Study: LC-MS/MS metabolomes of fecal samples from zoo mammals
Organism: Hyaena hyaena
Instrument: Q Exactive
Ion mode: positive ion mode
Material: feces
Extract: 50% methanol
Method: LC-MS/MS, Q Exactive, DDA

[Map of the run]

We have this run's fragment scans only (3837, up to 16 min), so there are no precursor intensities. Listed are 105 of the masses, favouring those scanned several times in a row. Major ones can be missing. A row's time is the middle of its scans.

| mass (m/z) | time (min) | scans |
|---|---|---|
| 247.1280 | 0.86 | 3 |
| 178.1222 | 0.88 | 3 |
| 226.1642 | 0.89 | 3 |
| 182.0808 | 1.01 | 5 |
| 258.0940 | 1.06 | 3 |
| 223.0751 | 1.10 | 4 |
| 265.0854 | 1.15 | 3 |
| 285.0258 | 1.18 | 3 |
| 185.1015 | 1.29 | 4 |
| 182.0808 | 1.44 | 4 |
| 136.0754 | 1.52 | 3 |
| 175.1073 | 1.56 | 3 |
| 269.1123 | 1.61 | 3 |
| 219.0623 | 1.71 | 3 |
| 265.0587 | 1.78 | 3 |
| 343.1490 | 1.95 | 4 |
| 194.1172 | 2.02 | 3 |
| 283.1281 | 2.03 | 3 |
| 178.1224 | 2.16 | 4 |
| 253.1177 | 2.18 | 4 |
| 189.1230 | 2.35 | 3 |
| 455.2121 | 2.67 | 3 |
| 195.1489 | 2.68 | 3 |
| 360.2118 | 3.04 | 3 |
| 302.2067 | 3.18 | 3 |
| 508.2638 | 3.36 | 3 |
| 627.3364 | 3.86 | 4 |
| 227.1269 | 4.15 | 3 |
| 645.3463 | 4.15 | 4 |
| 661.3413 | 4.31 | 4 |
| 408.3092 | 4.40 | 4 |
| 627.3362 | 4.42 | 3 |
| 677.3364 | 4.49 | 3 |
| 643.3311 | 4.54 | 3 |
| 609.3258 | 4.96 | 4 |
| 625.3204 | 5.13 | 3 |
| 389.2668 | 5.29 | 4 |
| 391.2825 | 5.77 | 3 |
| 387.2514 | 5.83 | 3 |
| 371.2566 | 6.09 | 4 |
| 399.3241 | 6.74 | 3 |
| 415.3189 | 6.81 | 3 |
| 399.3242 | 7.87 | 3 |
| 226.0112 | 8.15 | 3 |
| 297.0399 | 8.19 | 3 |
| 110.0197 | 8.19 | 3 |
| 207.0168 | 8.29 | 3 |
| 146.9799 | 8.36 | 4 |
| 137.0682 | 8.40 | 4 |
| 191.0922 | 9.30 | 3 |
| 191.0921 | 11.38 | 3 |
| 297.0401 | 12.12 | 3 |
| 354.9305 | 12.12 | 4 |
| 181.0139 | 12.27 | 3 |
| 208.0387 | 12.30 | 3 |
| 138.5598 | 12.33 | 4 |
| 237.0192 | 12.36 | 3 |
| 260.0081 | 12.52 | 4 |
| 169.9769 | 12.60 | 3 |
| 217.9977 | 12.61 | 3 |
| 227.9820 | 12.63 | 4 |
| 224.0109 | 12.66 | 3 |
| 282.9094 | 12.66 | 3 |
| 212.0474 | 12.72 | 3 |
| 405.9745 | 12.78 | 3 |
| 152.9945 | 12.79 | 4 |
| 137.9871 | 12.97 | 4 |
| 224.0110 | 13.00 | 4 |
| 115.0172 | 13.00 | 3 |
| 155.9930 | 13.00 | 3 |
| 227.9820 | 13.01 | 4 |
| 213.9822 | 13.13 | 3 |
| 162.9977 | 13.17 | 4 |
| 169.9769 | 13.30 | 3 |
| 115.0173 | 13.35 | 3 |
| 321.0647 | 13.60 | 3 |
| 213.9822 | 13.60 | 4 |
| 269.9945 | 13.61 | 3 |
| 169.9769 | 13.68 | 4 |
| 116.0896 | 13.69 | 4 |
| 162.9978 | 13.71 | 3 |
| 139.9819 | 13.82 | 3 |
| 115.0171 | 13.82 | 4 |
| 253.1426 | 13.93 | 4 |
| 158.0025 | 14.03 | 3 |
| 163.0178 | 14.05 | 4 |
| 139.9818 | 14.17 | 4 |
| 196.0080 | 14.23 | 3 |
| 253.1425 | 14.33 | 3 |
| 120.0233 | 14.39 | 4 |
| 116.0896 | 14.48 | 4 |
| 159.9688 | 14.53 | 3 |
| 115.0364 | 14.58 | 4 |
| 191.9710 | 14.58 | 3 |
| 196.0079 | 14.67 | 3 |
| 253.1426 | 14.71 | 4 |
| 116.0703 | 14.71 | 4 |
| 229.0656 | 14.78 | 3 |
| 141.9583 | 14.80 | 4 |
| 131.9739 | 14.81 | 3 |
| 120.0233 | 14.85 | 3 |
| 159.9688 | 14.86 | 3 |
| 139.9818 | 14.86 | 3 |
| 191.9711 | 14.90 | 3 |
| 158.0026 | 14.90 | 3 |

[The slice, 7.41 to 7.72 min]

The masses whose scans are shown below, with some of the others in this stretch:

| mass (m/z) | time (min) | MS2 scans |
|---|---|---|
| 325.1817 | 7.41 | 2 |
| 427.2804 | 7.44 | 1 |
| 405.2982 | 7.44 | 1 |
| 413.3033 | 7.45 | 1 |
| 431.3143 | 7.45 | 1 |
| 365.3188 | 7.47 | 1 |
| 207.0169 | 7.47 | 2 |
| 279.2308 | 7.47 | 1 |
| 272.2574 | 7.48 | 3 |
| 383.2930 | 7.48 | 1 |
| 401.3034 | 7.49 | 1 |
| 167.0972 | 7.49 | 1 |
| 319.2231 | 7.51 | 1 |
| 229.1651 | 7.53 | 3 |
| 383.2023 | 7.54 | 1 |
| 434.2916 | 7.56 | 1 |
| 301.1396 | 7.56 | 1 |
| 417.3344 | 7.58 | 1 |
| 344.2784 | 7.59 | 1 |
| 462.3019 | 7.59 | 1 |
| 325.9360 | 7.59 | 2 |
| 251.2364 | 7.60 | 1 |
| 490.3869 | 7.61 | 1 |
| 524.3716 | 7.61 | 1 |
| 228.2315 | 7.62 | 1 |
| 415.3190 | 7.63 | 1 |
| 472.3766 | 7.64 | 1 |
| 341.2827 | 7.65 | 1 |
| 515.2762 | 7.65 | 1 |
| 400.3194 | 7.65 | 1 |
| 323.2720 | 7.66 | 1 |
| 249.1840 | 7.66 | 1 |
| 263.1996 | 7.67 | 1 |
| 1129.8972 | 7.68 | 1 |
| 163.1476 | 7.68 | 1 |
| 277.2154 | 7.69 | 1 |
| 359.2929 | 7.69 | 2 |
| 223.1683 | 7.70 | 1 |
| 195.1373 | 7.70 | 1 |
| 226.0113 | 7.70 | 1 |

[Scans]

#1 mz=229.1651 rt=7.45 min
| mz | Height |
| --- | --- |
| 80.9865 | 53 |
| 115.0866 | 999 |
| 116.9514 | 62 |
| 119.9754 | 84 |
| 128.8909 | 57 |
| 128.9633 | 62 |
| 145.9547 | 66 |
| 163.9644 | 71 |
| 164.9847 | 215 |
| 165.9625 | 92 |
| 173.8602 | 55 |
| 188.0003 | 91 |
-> Composition C10H21N4O2+; not identified further.
Annotated peaks:
115.0866 C5H11N2O+ (loss of C5H10N2O)

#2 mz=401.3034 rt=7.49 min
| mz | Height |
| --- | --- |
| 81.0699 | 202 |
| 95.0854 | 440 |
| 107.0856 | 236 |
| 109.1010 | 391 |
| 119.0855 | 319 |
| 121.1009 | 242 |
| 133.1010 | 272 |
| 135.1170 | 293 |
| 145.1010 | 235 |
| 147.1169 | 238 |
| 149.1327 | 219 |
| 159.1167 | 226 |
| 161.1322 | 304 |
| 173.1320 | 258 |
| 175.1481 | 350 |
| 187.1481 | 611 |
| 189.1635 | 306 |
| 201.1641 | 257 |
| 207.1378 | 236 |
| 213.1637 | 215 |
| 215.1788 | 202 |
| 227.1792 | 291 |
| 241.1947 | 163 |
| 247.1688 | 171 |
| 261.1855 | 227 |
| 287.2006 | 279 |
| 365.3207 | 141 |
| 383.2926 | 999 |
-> Composition C26H41O3+; not identified further. Class: Steroids and steroid derivatives.
Annotated peaks:
81.0699 C6H9+
95.0854 C7H11+
107.0856 C8H11+
109.1010 C8H13+
119.0855 C9H11+
121.1009 C9H13+
133.1010 C10H13+
135.1170 C10H15+
145.1010 C11H13+
147.1169 C11H15+
149.1327 C11H17+
159.1167 C12H15+
161.1322 C12H17+
173.1320 C13H17+
175.1481 C13H19+
187.1481 C14H19+
189.1635 C14H21+
201.1641 C15H21+
207.1378 C13H19O2+ (loss of C13H22O)
213.1637 C16H21+ (loss of C10H20O3)
215.1788 C16H23+ (loss of C10H18O3)
227.1792 C17H23+ (loss of C9H18O3)
241.1947 C18H25+ (loss of C8H16O3)
247.1688 C16H23O2+ (loss of C10H18O)
261.1855 C17H25O2+ (loss of C9H16O)
287.2006 C19H27O2+ (loss of C7H14O)
Candidates, with the chance of each:
11% Inecalcitol, CC(CC#CC(C)(C)O)C1CCC2C(=CC=C3CC(O)CC(O)C3)CCCC21C as [M+H]+
6% Dihomoavicholic acid, CC(CCCCC(=O)O)C1C(O)CC2C3C(O)CC4CC(O)CCC4(C)C3CCC21C as [M+H-2H2O]+
5% CC(CCCCC(=O)O)C1CCC2C3C(O)C(O)C4CC(O)CCC4(C)C3CCC12C as [M+H-2H2O]+
78% none of these

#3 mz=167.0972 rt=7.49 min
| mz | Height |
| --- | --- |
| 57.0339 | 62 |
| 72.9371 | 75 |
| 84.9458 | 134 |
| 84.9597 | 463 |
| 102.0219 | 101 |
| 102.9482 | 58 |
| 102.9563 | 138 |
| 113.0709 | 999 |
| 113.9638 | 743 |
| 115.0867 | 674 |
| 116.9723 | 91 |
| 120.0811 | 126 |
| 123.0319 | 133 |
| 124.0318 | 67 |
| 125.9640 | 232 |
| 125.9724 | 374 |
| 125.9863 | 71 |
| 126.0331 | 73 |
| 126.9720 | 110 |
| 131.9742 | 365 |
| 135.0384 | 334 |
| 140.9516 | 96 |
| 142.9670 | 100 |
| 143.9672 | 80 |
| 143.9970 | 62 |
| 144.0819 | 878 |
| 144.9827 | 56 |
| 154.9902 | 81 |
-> Not annotated.

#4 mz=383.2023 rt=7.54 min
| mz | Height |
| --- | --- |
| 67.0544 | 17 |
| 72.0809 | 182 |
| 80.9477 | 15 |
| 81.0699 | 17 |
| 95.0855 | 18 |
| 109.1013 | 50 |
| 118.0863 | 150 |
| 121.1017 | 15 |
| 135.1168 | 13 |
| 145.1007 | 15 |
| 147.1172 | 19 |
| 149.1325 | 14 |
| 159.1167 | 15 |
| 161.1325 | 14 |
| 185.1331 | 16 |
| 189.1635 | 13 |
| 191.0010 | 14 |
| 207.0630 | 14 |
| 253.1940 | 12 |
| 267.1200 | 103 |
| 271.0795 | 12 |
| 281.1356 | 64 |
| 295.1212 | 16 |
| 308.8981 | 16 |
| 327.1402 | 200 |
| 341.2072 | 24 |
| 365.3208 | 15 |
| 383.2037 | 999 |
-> [M+Na]+ of C18H32O7; best candidate, uncertain: Tributyl citrate, CCCCOC(=O)CC(O)(CC(=O)OCCCC)C(=O)OCCCC. Class: Carboxylic acids and derivatives.
Annotated peaks:
67.0544 C5H7+
81.0699 C6H9+
95.0855 C7H11+
109.1013 C8H13+
121.1017 C9H13+
135.1168 C10H15+
145.1007 C11H13+
147.1172 C11H15+
149.1325 C11H17+
159.1167 C12H15+
161.1325 C12H17+
185.1331 C14H17+
189.1635 C14H21+
207.0630 C9H12NaO4+ (loss of C9H20O3)
267.1200 C12H20NaO5+ (loss of C6H12O2)
271.0795 C10H16NaO7+ (loss of C8H16)
281.1356 C13H22NaO5+ (loss of C5H10O2)
327.1402 C14H24NaO7+ (loss of C4H8)
383.2037 C18H32NaO7+ precursor
Candidates for C18H32O7 [M+Na]+, with the chance of each:
70% Tributyl citrate, CCCCOC(=O)CC(O)(CC(=O)OCCCC)C(=O)OCCCC
6% CCCCOC(=O)CC(CCCC)(OCC(=O)O)C(=O)OCCCC
5% tris(2-methylpropyl) 2-hydroxypropane-1,2,3-tricarboxylate, CC(C)COC(=O)CC(O)(CC(=O)OCC(C)C)C(=O)OCC(C)C
4% dibutyl 2-(1-butylperoxyethenyl)-2-hydroxybutanedioate, C=C(OOCCCC)C(O)(CC(=O)OCCCC)C(=O)OCCCC
15% none of these

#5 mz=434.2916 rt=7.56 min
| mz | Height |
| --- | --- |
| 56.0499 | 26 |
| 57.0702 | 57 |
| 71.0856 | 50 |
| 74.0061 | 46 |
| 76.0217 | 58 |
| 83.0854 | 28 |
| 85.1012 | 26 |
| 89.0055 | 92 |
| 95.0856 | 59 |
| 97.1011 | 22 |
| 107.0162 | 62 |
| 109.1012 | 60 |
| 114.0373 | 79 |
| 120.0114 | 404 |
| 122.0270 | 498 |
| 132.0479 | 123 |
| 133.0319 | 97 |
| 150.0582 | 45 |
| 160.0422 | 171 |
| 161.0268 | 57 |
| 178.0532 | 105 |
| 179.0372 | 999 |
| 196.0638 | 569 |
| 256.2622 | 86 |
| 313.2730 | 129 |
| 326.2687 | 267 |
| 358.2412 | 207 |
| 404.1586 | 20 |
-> [M+H]+ of C22H43NO5S; a weak lead is CCCCCCCCCCCCCCCC(=O)NC(CSCC(O)CO)C(=O)O or something close to it. Class: Carboxylic acids and derivatives.
Annotated peaks:
57.0702 C4H9+
71.0856 C5H11+
74.0061 C2H4NS+
76.0217 C2H6NS+
89.0055 C3H5OS+
95.0856 C7H11+
107.0162 C3H7O2S+
109.1012 C8H13+
114.0373 C5H8NS+
120.0114 C3H6NO2S+
122.0270 C3H8NO2S+
132.0479 C5H10NOS+
133.0319 C5H9O2S+
150.0582 C5H12NO2S+
160.0422 C6H10NO2S+
161.0268 C6H9O3S+
178.0532 C6H12NO3S+
179.0372 C6H11O4S+
196.0638 C6H14NO4S+
313.2730 C19H37O3+ (loss of C3H7NO2S)
326.2687 C19H36NO3+ (loss of C3H8O2S)
358.2412 C19H36NO3S+ (loss of C3H8O2)

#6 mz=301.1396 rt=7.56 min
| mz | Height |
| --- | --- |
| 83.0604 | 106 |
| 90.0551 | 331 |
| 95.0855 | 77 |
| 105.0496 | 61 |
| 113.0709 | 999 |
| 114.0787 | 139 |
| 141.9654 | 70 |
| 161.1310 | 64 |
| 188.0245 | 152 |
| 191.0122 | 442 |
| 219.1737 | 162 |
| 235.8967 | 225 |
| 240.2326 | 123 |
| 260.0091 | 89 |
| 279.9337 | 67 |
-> Tentative composition C16H22NaO4+. This ion alone may not settle the call. Much of the strong signal is not assigned to this ion.

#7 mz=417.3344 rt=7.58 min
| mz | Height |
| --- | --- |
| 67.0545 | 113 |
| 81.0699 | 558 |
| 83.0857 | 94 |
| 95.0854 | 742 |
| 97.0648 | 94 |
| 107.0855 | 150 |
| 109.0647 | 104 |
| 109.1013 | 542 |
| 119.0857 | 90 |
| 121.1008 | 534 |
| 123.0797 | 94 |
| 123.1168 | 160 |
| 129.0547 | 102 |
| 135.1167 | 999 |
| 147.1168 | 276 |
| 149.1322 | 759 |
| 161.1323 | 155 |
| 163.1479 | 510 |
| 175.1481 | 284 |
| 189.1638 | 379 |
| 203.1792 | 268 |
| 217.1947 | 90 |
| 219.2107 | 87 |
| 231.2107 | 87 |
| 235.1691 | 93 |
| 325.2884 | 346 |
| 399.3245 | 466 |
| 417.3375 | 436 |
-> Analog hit: Lithocholic acid | CC(CCC(=O)O)C1CCC2C3CCC4CC(O)CCC4(C)C3CCC12C | [M+H-H2O]+ | delta +58.0419 | +C3H6O. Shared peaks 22, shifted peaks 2. Ion formula C27H45O3+. The link is tentative.
Annotated peaks:
67.0545 C5H7+
81.0699 C6H9+
83.0857 C6H11+
95.0854 C7H11+
97.0648 C6H9O+
107.0855 C8H11+
109.1013 C8H13+
119.0857 C9H11+
121.1008 C9H13+
123.1168 C9H15+
135.1167 C10H15+
147.1168 C11H15+
149.1322 C11H17+
161.1323 C12H17+
163.1479 C12H19+
175.1481 C13H19+
189.1638 C14H21+
203.1792 C15H23+
217.1947 C16H25+
235.1691 C15H23O2+ (loss of C12H22O)
417.3375 C27H45O3+ precursor

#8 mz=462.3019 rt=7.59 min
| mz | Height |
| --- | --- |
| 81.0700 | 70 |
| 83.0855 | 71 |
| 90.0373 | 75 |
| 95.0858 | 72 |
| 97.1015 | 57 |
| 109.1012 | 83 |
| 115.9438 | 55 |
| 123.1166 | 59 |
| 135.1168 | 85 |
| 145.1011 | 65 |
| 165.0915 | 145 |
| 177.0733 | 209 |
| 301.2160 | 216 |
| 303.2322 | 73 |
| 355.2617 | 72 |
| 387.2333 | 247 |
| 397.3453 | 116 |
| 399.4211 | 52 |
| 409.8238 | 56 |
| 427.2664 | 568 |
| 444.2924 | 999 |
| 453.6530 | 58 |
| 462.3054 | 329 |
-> Tentative composition C27H44NO3S+.
Annotated peaks:
81.0700 C6H9+
83.0855 C6H11+
90.0373 C3H8NS+
95.0858 C7H11+
97.1015 C7H13+
109.1012 C8H13+
123.1166 C9H15+
135.1168 C10H15+
145.1011 C11H13+
165.0915 C10H13O2+
177.0733 C11H13S+
301.2160 C20H29O2+ (loss of C7H15NOS)
303.2322 C20H31O2+ (loss of C7H13NOS)
427.2664 C27H39O2S+ (loss of H2O + NH3)
444.2924 C27H42NO2S+ (loss of H2O)
462.3054 C27H44NO3S+ precursor
Candidates for C27H43NO3S [M+H]+, with the chance of each:
19% CC(=O)C1CCC2C3CCC4CC(O)C(N5CCSC(C)(C)C5)CC4(C)C3C(=O)CC12C
4% CC(=O)C1CCC2C3CCC4CCC(N5CCSC(C)(C)C5)C(O)C4(C)C3C(=O)CC12C
77% none of these

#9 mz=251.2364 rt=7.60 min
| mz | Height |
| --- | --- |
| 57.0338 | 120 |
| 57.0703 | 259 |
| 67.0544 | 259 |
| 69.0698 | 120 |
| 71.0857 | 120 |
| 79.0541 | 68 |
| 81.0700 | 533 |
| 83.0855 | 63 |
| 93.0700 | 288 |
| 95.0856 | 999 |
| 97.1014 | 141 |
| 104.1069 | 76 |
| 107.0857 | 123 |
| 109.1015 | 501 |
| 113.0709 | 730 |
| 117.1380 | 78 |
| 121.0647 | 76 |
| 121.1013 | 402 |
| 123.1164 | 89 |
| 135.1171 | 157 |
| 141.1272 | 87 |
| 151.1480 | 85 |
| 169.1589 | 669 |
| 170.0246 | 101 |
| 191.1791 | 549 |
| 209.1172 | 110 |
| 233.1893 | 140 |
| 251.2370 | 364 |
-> C17H31O+; most likely C17H30O as [M+H]+. No structure assigned. Class: Organooxygen compounds.
Annotated peaks:
57.0338 C3H5O+ (loss of C14H26)
57.0703 C4H9+ (loss of C13H22O)
67.0544 C5H7+ (loss of C12H24O)
69.0698 C5H9+ (loss of C12H22O)
71.0857 C5H11+ (loss of C12H20O)
79.0541 C6H7+ (loss of C11H24O)
81.0700 C6H9+ (loss of C11H22O)
83.0855 C6H11+ (loss of C11H20O)
93.0700 C7H9+ (loss of C10H22O)
95.0856 C7H11+ (loss of C10H20O)
97.1014 C7H13+ (loss of C10H18O)
107.0857 C8H11+ (loss of C9H20O)
109.1015 C8H13+ (loss of C9H18O)
121.1013 C9H13+ (loss of C8H18O)
123.1164 C9H15+ (loss of C8H16O)
135.1171 C10H15+ (loss of C7H16O)
141.1272 C9H17O+ (loss of C8H14)
151.1480 C11H19+ (loss of C6H12O)
169.1589 C11H21O+ (loss of C6H10)
191.1791 C14H23+ (loss of C3H8O)
251.2370 C17H31O+ precursor
Candidates for C17H30O [M+H]+, with the chance of each:
11% CCCCCCCCC(=O)C=CC1CCCCC1 (in silico)
89% none of these

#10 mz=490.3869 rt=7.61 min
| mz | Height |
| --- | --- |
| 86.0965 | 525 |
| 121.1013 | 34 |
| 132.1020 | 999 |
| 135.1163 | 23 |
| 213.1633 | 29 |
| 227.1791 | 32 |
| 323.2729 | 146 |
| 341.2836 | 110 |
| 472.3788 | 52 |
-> [M+H]+ of C30H51NO4; a weak lead is leucinolithocholic acid, CC(C)CC(NC(=O)CCC(C)C1CCC2C3CCC4CC(O)CCC4(C)C3CCC12C)C(=O)O or something close to it. Class: Steroids and steroid derivatives.
Annotated peaks:
86.0965 C5H12N+
132.1020 C6H14NO2+
341.2836 C24H37O+ (loss of C6H15NO3)
472.3788 C30H50NO3+ (loss of H2O)

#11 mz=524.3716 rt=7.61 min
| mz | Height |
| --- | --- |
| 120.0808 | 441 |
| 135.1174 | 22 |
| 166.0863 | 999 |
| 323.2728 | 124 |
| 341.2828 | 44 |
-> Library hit: CC(CCC(=O)NC(Cc1ccccc1)C(=O)O)C1CCC2C3CCC4CC(O)CCC4(C)C3CCC12C; C33H49NO4; [M+H]+.
Annotated peaks:
120.0808 C8H10N+ phenylalanine immonium
135.1174 C10H15+
166.0863 C9H12NO2+ from *NC(Cc1ccccc1)C(=O)O
323.2728 C24H35+
341.2828 C24H37O+ (loss of C9H13NO3)

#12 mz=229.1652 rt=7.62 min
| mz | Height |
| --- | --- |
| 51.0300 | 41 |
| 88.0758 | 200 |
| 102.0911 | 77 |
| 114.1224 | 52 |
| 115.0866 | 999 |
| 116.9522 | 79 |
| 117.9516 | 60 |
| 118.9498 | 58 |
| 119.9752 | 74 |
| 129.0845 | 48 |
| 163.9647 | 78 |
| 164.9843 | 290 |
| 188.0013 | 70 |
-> Composition C10H21N4O2+; not identified further.
Annotated peaks:
88.0758 C4H10NO+ (loss of C6H11N3O)
102.0911 C5H12NO+ (loss of C5H9N3O)
115.0866 C5H11N2O+ (loss of C5H10N2O)

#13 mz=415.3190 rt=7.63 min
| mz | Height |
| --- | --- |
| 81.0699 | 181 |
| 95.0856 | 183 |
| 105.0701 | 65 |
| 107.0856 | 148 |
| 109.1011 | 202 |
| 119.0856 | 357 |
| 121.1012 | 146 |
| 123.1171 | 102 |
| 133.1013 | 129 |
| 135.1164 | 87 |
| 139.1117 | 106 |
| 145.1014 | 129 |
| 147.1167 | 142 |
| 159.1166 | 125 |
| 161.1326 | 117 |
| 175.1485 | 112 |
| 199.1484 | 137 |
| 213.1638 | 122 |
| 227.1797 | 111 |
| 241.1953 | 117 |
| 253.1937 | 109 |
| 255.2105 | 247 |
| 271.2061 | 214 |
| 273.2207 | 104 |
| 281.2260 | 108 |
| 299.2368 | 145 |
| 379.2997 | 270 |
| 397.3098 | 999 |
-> Composition C27H43O3+; not identified further. Class: Steroids and steroid derivatives.
Annotated peaks:
81.0699 C6H9+
95.0856 C7H11+
105.0701 C8H9+
107.0856 C8H11+
109.1011 C8H13+
119.0856 C9H11+
121.1012 C9H13+
123.1171 C9H15+
133.1013 C10H13+
135.1164 C10H15+
139.1117 C9H15O+
145.1014 C11H13+
147.1167 C11H15+
159.1166 C12H15+
161.1326 C12H17+
175.1485 C13H19+
199.1484 C15H19+
213.1638 C16H21+
227.1797 C17H23+ (loss of C10H20O3)
241.1953 C18H25+ (loss of C9H18O3)
255.2105 C19H27+ (loss of C8H16O3)
271.2061 C19H27O+ (loss of C8H16O2)
273.2207 C19H29O+ (loss of C8H14O2)
281.2260 C21H29+ (loss of C6H14O3)
299.2368 C21H31O+ (loss of C6H12O2)
379.2997 C27H39O+ (loss of 2 H2O)
397.3098 C27H41O2+ (loss of H2O)
Candidates for C27H42O3 [M+H]+, with the chance of each:
10% delta7-Dafachronic acid, CC(CCCC(C)C1CCC2C3=CCC4CC(=O)CCC4(C)C3CCC21C)C(=O)O
3% CC1CCC(C(C)C2CCC3C4CCC5CC(=O)CCC5(C)C4CCC23C)OC1=O
87% none of these

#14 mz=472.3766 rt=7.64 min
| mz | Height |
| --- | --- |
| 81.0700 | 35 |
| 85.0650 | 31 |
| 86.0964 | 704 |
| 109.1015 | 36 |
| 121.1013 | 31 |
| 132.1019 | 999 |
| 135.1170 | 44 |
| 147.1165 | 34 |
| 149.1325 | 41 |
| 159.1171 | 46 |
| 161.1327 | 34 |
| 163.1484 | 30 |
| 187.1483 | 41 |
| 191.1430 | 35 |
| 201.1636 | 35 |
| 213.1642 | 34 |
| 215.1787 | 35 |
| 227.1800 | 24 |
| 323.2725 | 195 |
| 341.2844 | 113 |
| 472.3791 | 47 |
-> Appears at about the same time as scan 10, and the two masses fit one molecule, C30H51NO4, as [M+H]+ there and [M+H-H2O]+ here. So this ion is probably C30H50NO3+.
Annotated peaks:
81.0700 C6H9+
85.0650 C5H9O+
86.0964 C5H12N+
109.1015 C8H13+
121.1013 C9H13+
132.1019 C6H14NO2+
135.1170 C10H15+
147.1165 C11H15+
149.1325 C11H17+
159.1171 C12H15+
161.1327 C12H17+
163.1484 C12H19+
187.1483 C14H19+
191.1430 C13H19O+
201.1636 C15H21+
213.1642 C16H21+
215.1787 C16H23+
227.1800 C17H23+
323.2725 C24H35+ (loss of C6H15NO3)
341.2844 C24H37O+ (loss of C6H13NO2)
472.3791 C30H50NO3+ precursor

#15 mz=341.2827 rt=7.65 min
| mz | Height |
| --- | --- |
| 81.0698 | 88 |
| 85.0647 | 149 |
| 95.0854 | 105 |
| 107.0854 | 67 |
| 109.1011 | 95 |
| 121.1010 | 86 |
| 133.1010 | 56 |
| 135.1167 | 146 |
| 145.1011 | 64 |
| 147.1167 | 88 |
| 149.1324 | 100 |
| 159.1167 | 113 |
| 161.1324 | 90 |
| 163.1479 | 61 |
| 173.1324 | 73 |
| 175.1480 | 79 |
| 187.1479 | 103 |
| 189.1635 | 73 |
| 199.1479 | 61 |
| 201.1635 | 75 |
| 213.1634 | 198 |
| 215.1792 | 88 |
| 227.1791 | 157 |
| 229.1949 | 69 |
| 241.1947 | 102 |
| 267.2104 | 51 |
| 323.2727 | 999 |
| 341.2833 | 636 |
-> Composition C24H37O+; not identified further. Class: Steroids and steroid derivatives.
Annotated peaks:
81.0698 C6H9+
85.0647 C5H9O+
95.0854 C7H11+
107.0854 C8H11+
109.1011 C8H13+
121.1010 C9H13+
133.1010 C10H13+
135.1167 C10H15+
145.1011 C11H13+ (loss of C13H24O)
147.1167 C11H15+ (loss of C13H22O)
149.1324 C11H17+ (loss of C13H20O)
159.1167 C12H15+ (loss of C12H22O)
161.1324 C12H17+ (loss of C12H20O)
163.1479 C12H19+ (loss of C12H18O)
173.1324 C13H17+ (loss of C11H20O)
175.1480 C13H19+ (loss of C11H18O)
187.1479 C14H19+ (loss of C10H18O)
189.1635 C14H21+ (loss of C10H16O)
199.1479 C15H19+ (loss of C9H18O)
201.1635 C15H21+ (loss of C9H16O)
213.1634 C16H21+ (loss of C8H16O)
215.1792 C16H23+ (loss of C8H14O)
227.1791 C17H23+ (loss of C7H14O)
229.1949 C17H25+ (loss of C7H12O)
241.1947 C18H25+ (loss of C6H12O)
267.2104 C20H27+ (loss of C4H10O)
323.2727 C24H35+ (loss of H2O)
341.2833 C24H37O+ precursor

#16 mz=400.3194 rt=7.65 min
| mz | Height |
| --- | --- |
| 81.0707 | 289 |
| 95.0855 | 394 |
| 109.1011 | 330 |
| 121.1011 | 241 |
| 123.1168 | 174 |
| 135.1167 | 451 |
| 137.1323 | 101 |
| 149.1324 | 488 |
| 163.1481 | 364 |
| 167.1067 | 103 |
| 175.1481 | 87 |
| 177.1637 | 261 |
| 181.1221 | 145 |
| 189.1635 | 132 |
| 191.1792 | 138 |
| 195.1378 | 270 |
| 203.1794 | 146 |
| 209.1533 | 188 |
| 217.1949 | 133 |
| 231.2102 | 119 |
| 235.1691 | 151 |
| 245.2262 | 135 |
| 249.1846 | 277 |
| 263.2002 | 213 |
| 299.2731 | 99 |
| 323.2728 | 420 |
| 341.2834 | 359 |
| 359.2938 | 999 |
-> Composition C26H42NO2+; not identified further. Class: Steroids and steroid derivatives.
Annotated peaks:
81.0707 C6H9+
95.0855 C7H11+
109.1011 C8H13+
121.1011 C9H13+
123.1168 C9H15+
135.1167 C10H15+
137.1323 C10H17+
149.1324 C11H17+
163.1481 C12H19+
167.1067 C10H15O2+
175.1481 C13H19+
177.1637 C13H21+
181.1221 C11H17O2+
189.1635 C14H21+
191.1792 C14H23+
195.1378 C12H19O2+
203.1794 C15H23+ (loss of C11H19NO2)
209.1533 C13H21O2+ (loss of C13H21N)
217.1949 C16H25+ (loss of C10H17NO2)
231.2102 C17H27+ (loss of C9H15NO2)
235.1691 C15H23O2+ (loss of C11H19N)
245.2262 C18H29+ (loss of C8H13NO2)
249.1846 C16H25O2+ (loss of C10H17N)
263.2002 C17H27O2+ (loss of C9H15N)
299.2731 C22H35+ (loss of C4H7NO2)
323.2728 C24H35+ (loss of C2H7NO2)
341.2834 C24H37O+ (loss of C2H5NO)
359.2938 C24H39O2+ (loss of C2H3N)

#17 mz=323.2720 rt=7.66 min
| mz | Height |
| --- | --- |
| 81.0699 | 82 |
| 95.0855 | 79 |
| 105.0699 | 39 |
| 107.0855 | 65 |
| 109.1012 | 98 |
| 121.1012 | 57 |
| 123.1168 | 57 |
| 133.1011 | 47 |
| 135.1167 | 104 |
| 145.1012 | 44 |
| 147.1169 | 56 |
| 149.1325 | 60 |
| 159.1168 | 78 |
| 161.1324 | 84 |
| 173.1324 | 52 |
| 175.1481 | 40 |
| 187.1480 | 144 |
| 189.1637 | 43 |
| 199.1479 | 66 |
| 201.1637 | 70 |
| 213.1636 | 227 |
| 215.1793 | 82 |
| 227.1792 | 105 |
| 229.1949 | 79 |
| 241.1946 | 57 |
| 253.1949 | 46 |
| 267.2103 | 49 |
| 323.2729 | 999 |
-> Composition C24H35+; not identified further.
Annotated peaks:
81.0699 C6H9+
95.0855 C7H11+
105.0699 C8H9+
107.0855 C8H11+
109.1012 C8H13+
121.1012 C9H13+
123.1168 C9H15+
133.1011 C10H13+ (loss of C14H22)
135.1167 C10H15+ (loss of C14H20)
145.1012 C11H13+ (loss of C13H22)
147.1169 C11H15+ (loss of C13H20)
149.1325 C11H17+ (loss of C13H18)
159.1168 C12H15+ (loss of C12H20)
161.1324 C12H17+ (loss of C12H18)
173.1324 C13H17+ (loss of C11H18)
175.1481 C13H19+ (loss of C11H16)
187.1480 C14H19+ (loss of C10H16)
189.1637 C14H21+ (loss of C10H14)
199.1479 C15H19+ (loss of C9H16)
201.1637 C15H21+ (loss of C9H14)
213.1636 C16H21+ (loss of C8H14)
215.1793 C16H23+ (loss of C8H12)
227.1792 C17H23+ (loss of C7H12)
229.1949 C17H25+ (loss of C7H10)
241.1946 C18H25+ (loss of C6H10)
253.1949 C19H25+ (loss of C5H10)
267.2103 C20H27+ (loss of C4H8)
323.2729 C24H35+ precursor

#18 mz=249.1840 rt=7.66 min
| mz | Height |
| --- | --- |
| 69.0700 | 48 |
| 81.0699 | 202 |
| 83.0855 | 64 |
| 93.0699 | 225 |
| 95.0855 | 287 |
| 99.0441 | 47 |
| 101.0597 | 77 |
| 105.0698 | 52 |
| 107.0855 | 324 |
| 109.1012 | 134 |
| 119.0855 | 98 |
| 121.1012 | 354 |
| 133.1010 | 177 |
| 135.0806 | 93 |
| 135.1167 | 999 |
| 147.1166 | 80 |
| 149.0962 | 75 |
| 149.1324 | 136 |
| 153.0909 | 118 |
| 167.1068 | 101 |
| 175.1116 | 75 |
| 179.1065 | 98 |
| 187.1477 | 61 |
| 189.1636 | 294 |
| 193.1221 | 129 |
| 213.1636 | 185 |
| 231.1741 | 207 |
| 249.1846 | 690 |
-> Composition C16H25O2+; not identified further.
Annotated peaks:
69.0700 C5H9+ (loss of C11H16O2)
81.0699 C6H9+ (loss of C10H16O2)
83.0855 C6H11+ (loss of C10H14O2)
93.0699 C7H9+ (loss of C9H16O2)
95.0855 C7H11+ (loss of C9H14O2)
99.0441 C5H7O2+ (loss of C11H18)
101.0597 C5H9O2+ (loss of C11H16)
105.0698 C8H9+ (loss of C8H16O2)
107.0855 C8H11+ (loss of C8H14O2)
109.1012 C8H13+ (loss of C8H12O2)
119.0855 C9H11+ (loss of C7H14O2)
121.1012 C9H13+ (loss of C7H12O2)
133.1010 C10H13+ (loss of C6H12O2)
135.0806 C9H11O+ (loss of C7H14O)
135.1167 C10H15+ (loss of C6H10O2)
147.1166 C11H15+ (loss of C5H10O2)
149.0962 C10H13O+ (loss of C6H12O)
149.1324 C11H17+ (loss of C5H8O2)
153.0909 C9H13O2+ (loss of C7H12)
167.1068 C10H15O2+ (loss of C6H10)
175.1116 C12H15O+ (loss of C4H10O)
179.1065 C11H15O2+ (loss of C5H10)
187.1477 C14H19+ (loss of C2H6O2)
189.1636 C14H21+ (loss of C2H4O2)
193.1221 C12H17O2+ (loss of C4H8)
213.1636 C16H21+ (loss of 2 H2O)
231.1741 C16H23O+ (loss of H2O)
249.1846 C16H25O2+ precursor

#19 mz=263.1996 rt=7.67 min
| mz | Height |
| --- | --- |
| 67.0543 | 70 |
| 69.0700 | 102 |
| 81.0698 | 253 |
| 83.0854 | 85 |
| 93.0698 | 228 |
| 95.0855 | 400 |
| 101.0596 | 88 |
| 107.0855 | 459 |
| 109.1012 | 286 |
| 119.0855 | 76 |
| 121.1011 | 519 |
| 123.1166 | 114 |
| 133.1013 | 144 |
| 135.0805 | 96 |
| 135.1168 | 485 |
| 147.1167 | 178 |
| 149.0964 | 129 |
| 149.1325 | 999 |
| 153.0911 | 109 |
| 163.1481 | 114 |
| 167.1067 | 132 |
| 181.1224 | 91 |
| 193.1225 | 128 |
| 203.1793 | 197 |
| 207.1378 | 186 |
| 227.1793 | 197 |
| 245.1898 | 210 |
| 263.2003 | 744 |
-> Composition C17H27O2+; not identified further.
Annotated peaks:
67.0543 C5H7+ (loss of C12H20O2)
69.0700 C5H9+ (loss of C12H18O2)
81.0698 C6H9+ (loss of C11H18O2)
83.0854 C6H11+ (loss of C11H16O2)
93.0698 C7H9+ (loss of C10H18O2)
95.0855 C7H11+ (loss of C10H16O2)
101.0596 C5H9O2+ (loss of C12H18)
107.0855 C8H11+ (loss of C9H16O2)
109.1012 C8H13+ (loss of C9H14O2)
119.0855 C9H11+ (loss of C8H16O2)
121.1011 C9H13+ (loss of C8H14O2)
123.1166 C9H15+ (loss of C8H12O2)
133.1013 C10H13+ (loss of C7H14O2)
135.0805 C9H11O+ (loss of C8H16O)
135.1168 C10H15+ (loss of C7H12O2)
147.1167 C11H15+ (loss of C6H12O2)
149.0964 C10H13O+ (loss of C7H14O)
149.1325 C11H17+ (loss of C6H10O2)
153.0911 C9H13O2+ (loss of C8H14)
163.1481 C12H19+ (loss of C5H8O2)
167.1067 C10H15O2+ (loss of C7H12)
181.1224 C11H17O2+ (loss of C6H10)
193.1225 C12H17O2+ (loss of C5H10)
203.1793 C15H23+ (loss of C2H4O2)
207.1378 C13H19O2+ (loss of C4H8)
227.1793 C17H23+ (loss of 2 H2O)
245.1898 C17H25O+ (loss of H2O)
263.2003 C17H27O2+ precursor

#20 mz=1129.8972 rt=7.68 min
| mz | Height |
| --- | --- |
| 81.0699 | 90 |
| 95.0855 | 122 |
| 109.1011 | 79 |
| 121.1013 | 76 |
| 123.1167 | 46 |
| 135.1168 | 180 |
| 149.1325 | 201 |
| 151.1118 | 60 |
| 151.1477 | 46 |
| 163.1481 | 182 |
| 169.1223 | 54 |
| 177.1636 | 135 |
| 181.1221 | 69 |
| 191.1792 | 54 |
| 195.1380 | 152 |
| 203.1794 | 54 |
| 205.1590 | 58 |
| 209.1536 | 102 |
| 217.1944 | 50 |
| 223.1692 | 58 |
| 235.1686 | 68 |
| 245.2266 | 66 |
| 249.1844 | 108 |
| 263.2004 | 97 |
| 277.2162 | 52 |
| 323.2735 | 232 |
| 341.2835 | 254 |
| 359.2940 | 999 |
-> By mass alone: 169.1223 C10H17O2+, 163.1481 C12H19+, 151.1118 C10H15O+, 149.1325 C11H17+, 135.1168 C10H15+, 121.1013 C9H13+, 109.1011 C8H13+, 95.0855 C7H11+, 81.0699 C6H9+.

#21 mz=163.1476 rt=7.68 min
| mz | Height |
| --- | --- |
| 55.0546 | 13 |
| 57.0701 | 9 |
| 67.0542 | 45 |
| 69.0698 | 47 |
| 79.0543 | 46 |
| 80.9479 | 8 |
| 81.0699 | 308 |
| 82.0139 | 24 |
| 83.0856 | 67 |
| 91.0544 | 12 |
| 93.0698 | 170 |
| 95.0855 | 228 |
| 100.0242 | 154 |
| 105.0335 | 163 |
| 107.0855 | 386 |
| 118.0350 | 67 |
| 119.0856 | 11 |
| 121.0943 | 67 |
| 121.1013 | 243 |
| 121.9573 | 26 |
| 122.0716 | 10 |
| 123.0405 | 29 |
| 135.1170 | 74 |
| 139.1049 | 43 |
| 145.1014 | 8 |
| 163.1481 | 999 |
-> Composition C12H19+; not identified further.
Annotated peaks:
67.0542 C5H7+ (loss of C7H12)
69.0698 C5H9+ (loss of C7H10)
79.0543 C6H7+ (loss of C6H12)
81.0699 C6H9+ (loss of C6H10)
83.0856 C6H11+ (loss of C6H8)
93.0698 C7H9+ (loss of C5H10)
95.0855 C7H11+ (loss of C5H8)
107.0855 C8H11+ (loss of C4H8)
121.1013 C9H13+ (loss of C3H6)
135.1170 C10H15+ (loss of C2H4)
163.1481 C12H19+ precursor

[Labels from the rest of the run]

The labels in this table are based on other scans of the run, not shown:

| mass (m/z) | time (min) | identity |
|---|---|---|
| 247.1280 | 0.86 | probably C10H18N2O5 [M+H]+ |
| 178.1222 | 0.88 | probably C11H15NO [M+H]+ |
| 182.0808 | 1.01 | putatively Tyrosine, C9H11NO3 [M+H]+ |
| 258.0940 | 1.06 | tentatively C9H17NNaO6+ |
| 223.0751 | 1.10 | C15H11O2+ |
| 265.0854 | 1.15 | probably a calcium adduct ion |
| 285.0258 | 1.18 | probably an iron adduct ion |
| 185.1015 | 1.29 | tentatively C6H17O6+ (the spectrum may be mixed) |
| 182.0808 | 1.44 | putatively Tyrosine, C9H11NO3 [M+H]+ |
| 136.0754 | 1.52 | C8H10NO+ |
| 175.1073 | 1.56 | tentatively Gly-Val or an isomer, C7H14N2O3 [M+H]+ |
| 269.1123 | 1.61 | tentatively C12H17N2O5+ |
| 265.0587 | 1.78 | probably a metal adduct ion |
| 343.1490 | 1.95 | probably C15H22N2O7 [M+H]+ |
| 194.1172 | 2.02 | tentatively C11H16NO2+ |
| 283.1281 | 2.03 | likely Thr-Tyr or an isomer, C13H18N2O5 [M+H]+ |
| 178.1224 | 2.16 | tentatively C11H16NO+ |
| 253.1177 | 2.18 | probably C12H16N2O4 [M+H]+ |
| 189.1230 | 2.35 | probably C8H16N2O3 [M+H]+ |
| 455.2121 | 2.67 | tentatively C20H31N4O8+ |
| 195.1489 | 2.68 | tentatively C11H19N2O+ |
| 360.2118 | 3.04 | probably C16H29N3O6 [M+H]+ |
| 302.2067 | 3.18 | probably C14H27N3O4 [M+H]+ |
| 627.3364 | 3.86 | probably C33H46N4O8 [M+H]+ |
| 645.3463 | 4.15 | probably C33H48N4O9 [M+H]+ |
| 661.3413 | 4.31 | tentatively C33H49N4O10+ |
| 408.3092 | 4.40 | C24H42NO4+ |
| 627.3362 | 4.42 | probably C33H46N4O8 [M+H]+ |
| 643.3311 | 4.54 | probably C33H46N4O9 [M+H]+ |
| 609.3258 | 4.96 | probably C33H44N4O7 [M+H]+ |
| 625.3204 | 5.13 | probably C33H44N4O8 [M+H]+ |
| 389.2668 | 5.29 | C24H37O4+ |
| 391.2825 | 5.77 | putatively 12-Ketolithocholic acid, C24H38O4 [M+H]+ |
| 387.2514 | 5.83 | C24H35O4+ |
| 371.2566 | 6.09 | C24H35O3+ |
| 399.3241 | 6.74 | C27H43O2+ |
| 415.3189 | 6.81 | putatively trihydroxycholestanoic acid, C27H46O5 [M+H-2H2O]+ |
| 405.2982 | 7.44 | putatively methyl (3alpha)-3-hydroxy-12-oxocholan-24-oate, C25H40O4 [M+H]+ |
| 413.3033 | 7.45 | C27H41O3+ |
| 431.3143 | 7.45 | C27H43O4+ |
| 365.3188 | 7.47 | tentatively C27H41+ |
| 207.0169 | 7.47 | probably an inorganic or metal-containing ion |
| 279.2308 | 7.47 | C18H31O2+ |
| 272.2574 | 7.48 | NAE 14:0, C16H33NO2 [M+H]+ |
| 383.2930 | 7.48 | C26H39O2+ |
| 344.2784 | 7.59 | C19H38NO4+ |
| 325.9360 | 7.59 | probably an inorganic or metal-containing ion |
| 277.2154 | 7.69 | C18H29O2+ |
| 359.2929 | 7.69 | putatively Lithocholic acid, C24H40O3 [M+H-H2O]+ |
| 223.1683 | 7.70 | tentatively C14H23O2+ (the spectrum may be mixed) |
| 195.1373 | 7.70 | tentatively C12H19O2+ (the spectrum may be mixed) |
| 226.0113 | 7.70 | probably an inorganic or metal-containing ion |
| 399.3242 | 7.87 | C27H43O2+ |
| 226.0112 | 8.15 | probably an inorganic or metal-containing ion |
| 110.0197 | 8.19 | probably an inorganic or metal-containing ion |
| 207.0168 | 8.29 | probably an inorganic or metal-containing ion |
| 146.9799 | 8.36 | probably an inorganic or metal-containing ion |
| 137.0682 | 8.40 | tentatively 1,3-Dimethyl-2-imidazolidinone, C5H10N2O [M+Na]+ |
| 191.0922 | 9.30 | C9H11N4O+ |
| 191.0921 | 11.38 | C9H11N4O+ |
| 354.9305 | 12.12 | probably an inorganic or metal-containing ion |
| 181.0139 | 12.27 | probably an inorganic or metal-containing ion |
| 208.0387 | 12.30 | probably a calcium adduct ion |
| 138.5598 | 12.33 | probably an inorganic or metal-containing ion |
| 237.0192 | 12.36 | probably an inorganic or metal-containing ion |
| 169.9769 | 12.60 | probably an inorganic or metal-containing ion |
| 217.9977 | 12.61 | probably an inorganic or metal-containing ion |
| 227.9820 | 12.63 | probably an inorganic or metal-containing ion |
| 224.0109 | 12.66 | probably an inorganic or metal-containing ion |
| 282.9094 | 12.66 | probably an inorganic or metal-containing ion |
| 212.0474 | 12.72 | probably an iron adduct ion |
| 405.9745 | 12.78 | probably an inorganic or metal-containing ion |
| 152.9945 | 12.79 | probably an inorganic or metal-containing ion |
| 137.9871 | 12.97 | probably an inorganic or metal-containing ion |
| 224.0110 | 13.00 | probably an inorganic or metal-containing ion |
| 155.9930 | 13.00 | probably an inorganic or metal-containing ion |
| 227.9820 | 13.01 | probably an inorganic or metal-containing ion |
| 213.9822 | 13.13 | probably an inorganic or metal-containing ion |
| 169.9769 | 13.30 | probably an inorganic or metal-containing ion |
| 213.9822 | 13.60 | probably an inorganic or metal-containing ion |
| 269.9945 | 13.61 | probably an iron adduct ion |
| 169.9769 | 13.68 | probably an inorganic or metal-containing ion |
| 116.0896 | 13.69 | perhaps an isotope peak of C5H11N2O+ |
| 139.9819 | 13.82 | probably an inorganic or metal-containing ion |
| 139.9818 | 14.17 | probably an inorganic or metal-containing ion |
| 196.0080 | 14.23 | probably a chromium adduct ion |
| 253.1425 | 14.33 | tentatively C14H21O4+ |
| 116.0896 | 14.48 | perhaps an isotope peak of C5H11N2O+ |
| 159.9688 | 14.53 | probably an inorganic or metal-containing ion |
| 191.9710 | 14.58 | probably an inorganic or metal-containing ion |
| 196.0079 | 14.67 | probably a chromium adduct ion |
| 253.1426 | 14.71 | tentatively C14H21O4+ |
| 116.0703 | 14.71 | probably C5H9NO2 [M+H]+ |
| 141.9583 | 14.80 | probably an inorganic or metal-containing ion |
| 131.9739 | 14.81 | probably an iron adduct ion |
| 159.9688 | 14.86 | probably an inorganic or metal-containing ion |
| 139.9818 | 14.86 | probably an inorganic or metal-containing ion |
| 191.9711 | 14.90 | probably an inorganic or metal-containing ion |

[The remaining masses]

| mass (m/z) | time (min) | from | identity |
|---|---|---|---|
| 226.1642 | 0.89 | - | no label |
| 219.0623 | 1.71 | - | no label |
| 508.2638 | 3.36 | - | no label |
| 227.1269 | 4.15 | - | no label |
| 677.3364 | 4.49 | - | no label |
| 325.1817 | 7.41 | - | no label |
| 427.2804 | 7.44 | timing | probably [M+Na]+ of the molecule that gives 405.2982 (C25H40O4) |
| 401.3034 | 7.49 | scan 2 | C26H41O3+ |
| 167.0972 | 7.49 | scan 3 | no label |
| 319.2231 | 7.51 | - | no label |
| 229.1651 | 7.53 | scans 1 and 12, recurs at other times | C10H21N4O2+ (perhaps background, or a peak's tail) |
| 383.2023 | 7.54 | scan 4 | tentatively Tributyl citrate, C18H32O7 [M+Na]+, usually a lab contaminant |
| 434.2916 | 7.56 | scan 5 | tentatively CCCCCCCCCCCCCCCC(=O)NC(CSCC(O)CO)C(=O)O or an isomer, C22H43NO5S [M+H]+ |
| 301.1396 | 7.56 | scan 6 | tentatively C16H22NaO4+ (the spectrum may be mixed) |
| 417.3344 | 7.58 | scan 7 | C27H45O3+ |
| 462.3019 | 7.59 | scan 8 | tentatively C27H44NO3S+ |
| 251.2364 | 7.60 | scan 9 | probably C17H30O [M+H]+ |
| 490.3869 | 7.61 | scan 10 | tentatively leucinolithocholic acid or an isomer, C30H51NO4 [M+H]+ |
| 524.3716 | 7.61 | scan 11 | putatively CC(CCC(=O)NC(Cc1ccccc1)C(=O)O)C1CCC2C3CCC4CC(O)CCC4(C)C3CCC12C, C33H49NO4 [M+H]+ |
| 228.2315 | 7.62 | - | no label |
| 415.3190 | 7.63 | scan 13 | C27H43O3+ |
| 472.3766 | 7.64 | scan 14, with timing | probably [M+H-H2O]+ of the molecule that gives 490.3869 (tentatively leucinolithocholic acid or an isomer) |
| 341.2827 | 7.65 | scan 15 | C24H37O+ |
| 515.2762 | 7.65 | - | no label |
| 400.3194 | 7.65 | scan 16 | C26H42NO2+ |
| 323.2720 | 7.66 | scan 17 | C24H35+ |
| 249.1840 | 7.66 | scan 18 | C16H25O2+ |
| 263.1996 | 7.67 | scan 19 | C17H27O2+ |
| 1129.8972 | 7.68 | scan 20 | no label |
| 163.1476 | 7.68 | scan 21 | C12H19+ |
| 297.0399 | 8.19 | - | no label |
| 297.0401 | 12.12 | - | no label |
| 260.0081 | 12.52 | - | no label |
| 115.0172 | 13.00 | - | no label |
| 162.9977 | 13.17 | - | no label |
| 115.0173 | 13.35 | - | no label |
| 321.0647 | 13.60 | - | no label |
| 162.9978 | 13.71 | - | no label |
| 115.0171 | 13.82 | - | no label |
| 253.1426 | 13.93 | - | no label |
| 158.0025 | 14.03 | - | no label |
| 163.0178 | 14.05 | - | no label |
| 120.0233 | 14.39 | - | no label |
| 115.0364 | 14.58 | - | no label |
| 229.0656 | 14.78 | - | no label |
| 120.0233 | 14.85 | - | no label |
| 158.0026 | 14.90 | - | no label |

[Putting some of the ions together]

- At 7.44 min, 2 masses probably come from one molecule, putatively methyl (3alpha)-3-hydroxy-12-oxocholan-24-oate (C25H40O4): 405.2982 [M+H]+ and 427.2804 [M+Na]+.
- At 7.61 min, 2 masses probably come from one molecule, tentatively leucinolithocholic acid or an isomer (C30H51NO4): 490.3869 [M+H]+ and 472.3766 [M+H-H2O]+.